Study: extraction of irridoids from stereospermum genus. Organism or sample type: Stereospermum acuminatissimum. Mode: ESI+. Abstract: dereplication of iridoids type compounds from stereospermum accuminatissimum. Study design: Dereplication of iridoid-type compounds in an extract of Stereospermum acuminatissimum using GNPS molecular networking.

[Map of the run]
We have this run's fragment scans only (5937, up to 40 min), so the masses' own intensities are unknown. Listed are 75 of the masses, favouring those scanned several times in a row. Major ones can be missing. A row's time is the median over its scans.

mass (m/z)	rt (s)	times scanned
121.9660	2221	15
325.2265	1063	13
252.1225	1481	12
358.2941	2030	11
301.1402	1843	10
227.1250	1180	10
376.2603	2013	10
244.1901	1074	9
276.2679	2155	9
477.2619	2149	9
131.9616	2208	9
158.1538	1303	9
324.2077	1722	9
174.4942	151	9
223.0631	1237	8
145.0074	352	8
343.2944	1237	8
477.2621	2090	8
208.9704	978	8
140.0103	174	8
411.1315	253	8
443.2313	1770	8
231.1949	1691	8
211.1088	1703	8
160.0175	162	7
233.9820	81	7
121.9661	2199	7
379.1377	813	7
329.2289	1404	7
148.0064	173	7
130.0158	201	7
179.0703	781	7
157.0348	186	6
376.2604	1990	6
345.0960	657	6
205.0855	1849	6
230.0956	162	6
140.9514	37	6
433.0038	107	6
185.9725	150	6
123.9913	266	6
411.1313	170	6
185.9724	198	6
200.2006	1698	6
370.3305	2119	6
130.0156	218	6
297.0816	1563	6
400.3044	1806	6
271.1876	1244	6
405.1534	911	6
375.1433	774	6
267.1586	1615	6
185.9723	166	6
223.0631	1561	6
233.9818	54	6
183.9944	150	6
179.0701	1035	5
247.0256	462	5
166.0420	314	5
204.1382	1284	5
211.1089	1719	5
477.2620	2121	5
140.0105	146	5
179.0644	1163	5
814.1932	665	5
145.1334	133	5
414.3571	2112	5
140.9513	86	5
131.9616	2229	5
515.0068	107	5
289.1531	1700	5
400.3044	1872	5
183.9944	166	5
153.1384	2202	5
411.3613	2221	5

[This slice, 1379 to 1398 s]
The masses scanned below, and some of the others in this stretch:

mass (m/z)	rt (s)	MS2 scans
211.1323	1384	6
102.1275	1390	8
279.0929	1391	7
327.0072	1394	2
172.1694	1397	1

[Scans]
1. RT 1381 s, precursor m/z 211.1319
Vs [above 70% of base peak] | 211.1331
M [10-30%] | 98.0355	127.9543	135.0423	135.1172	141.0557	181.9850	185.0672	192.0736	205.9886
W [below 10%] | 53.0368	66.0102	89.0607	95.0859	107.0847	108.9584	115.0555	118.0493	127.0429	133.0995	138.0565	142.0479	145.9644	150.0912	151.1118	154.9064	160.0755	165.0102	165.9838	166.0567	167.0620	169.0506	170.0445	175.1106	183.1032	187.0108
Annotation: Ion formula probably C12H19O3+.

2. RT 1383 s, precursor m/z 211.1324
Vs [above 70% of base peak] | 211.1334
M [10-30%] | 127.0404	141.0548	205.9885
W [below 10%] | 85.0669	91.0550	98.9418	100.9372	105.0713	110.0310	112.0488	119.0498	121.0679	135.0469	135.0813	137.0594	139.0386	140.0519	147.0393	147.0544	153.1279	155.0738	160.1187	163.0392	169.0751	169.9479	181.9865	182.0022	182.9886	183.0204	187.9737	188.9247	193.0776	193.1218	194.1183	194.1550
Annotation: Composition C12H19O3+; not identified further.

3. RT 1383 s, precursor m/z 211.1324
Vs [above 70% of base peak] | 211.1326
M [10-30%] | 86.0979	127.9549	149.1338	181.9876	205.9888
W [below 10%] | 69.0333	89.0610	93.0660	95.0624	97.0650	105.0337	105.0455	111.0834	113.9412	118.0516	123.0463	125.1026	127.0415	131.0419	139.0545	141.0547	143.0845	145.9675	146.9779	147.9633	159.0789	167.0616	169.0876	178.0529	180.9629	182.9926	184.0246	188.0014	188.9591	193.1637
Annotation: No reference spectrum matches. No formula scored well. Fragments with one fitting formula: 141.0547 C7H9O3+, 97.0650 C6H9O+, 69.0333 C4H5O+.

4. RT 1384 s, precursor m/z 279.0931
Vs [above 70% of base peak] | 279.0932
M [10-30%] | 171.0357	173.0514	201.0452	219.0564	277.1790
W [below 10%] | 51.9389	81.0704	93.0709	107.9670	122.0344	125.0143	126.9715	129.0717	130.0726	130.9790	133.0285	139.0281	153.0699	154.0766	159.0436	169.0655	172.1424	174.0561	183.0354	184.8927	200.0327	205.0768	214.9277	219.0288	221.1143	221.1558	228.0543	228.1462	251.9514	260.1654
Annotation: Ion formula probably C18H16OP+.

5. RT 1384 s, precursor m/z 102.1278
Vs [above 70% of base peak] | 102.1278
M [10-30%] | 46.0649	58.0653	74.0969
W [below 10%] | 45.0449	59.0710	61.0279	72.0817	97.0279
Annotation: Likely Triethylamine, CCN(CC)CC (C6H15N, [M+H]+). (p = 0.71).
Possible structures for C6H15N [M+H]+ (probability): Triethylamine, CCN(CC)CC 0.71; none of these 0.29
Peak assignments: 102.1278: precursor; 74.0969: C4H12N+ loss of C2H4; 72.0817: C4H10N+ loss of C2H6; 58.0653: C3H8N+ loss of C3H8; 46.0649: C2H8N+ loss of C4H8

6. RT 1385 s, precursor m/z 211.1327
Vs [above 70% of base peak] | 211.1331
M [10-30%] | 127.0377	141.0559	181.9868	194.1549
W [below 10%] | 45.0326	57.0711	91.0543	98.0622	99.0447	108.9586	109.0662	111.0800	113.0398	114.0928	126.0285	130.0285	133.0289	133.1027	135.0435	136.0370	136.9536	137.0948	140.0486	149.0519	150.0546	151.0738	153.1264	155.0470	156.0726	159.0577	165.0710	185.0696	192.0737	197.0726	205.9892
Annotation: Composition C12H19O3+; not identified further. A better scan would help confirm this.

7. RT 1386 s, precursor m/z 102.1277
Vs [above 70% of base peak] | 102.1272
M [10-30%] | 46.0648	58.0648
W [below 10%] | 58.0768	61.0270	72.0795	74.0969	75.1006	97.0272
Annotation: Likely Triethylamine, CCN(CC)CC (C6H15N, [M+H]+). (p = 0.70).
Possible structures for C6H15N [M+H]+ (probability): Triethylamine, CCN(CC)CC 0.70; none of these 0.30
Peak assignments: 102.1272: precursor; 74.0969: C4H12N+ loss of C2H4; 58.0648: C3H8N+ loss of C3H8; 46.0648: C2H8N+ loss of C4H8

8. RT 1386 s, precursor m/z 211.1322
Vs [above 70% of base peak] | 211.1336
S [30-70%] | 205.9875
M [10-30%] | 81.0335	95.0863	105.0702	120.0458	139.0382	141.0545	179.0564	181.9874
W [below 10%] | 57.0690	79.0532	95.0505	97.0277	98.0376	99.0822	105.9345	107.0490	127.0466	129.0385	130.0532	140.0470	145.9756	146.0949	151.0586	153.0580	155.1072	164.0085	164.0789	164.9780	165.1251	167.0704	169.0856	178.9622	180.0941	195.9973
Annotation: Composition C12H19O3+; not identified further.

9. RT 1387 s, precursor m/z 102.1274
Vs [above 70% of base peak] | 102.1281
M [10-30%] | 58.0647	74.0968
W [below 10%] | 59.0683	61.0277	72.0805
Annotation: Likely formula C6H15N ([M+H]+, ion C6H16N+). (p = 0.90).
Possible structures for C6H15N [M+H]+ (probability): Triethylamine, CCN(CC)CC 0.44; none of these 0.56
Peak assignments: 102.1281: precursor; 74.0968: C4H12N+ loss of C2H4; 72.0805: C4H10N+ loss of C2H6; 58.0647: C3H8N+ loss of C3H8

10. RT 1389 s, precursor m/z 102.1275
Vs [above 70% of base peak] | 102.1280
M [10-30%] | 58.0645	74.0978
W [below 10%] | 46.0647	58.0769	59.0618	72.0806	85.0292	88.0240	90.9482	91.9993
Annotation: [M+H]+ of C6H15N; best candidate, uncertain: Triethylamine, CCN(CC)CC. A better scan would help confirm this. (p = 0.66).
Possible structures for C6H15N [M+H]+ (probability): Triethylamine, CCN(CC)CC 0.66; none of these 0.34
Peak assignments: 102.1280: precursor; 72.0806: C4H10N+ loss of C2H6; 58.0645: C3H8N+ loss of C3H8; 46.0647: C2H8N+ loss of C4H8

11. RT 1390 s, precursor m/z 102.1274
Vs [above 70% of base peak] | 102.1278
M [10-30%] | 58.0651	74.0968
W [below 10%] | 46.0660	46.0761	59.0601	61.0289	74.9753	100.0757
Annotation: [M+H]+ of C6H15N; best candidate, uncertain: Triethylamine, CCN(CC)CC. (p = 0.66). Class: Organonitrogen compounds. A better scan would help confirm this.
Possible structures for C6H15N [M+H]+ (probability): Triethylamine, CCN(CC)CC 0.66; none of these 0.34
Peak assignments: 102.1278: precursor; 74.0968: C4H12N+ loss of C2H4; 58.0651: C3H8N+ loss of C3H8; 46.0660: C2H8N+ loss of C4H8

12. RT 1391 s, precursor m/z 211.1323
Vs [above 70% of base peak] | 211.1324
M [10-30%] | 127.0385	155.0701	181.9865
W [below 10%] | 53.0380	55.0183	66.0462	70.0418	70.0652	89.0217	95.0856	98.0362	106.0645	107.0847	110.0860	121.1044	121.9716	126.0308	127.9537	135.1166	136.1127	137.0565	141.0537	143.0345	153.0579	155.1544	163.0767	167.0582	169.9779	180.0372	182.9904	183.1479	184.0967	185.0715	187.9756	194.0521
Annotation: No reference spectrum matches. No formula scored well. Neutral losses: C4H8 to 155.0701. Fragments with one fitting formula: 155.0701 C8H11O3+, 136.1127 C9H14N+, 135.1166 C10H15+, 95.0856 C7H11+, 55.0183 C3H3O+, 53.0380 C4H5+.

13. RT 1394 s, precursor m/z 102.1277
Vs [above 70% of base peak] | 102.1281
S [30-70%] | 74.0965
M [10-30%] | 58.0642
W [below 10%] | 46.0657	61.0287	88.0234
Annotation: [M+H]+ of C6H15N; best candidate, uncertain: Triethylamine, CCN(CC)CC. A better scan would help confirm this. (p = 0.66).
Possible structures for C6H15N [M+H]+ (probability): Triethylamine, CCN(CC)CC 0.66; none of these 0.34
Peak assignments: 102.1281: precursor; 74.0965: C4H12N+ loss of C2H4; 58.0642: C3H8N+ loss of C3H8; 46.0657: C2H8N+ loss of C4H8

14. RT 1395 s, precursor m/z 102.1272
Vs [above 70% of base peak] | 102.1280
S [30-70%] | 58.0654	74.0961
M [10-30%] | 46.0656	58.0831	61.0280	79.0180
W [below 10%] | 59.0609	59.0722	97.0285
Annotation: [M+H]+ of C6H15N; best candidate, uncertain: Triethylamine, CCN(CC)CC. (p = 0.69).
Possible structures for C6H15N [M+H]+ (probability): Triethylamine, CCN(CC)CC 0.69; none of these 0.31
Peak assignments: 102.1280: precursor; 74.0961: C4H12N+ loss of C2H4; 58.0654: C3H8N+ loss of C3H8; 46.0656: C2H8N+ loss of C4H8

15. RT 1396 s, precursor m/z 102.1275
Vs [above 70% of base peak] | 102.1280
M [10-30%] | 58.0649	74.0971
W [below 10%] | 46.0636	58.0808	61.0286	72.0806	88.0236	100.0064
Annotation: [M+H]+ of C6H15N; best candidate, uncertain: Triethylamine, CCN(CC)CC. (p = 0.66). Class: Organonitrogen compounds. A better scan would help confirm this.
Possible structures for C6H15N [M+H]+ (probability): Triethylamine, CCN(CC)CC 0.66; none of these 0.34
Peak assignments: 102.1280: precursor; 74.0971: C4H12N+ loss of C2H4; 72.0806: C4H10N+ loss of C2H6; 58.0649: C3H8N+ loss of C3H8

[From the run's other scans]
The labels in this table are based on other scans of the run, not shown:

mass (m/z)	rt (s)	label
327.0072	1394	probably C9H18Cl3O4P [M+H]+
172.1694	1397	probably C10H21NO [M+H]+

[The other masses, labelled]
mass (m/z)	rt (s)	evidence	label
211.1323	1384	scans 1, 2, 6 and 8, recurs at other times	tentatively C12H19O3+ (perhaps background, or a peak's tail)
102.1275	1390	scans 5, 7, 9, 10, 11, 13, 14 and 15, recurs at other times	likely Triethylamine, C6H15N [M+H]+, usually a lab contaminant (perhaps background, or a peak's tail)
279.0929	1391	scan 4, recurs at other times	tentatively C18H16OP+ (perhaps background, or a peak's tail)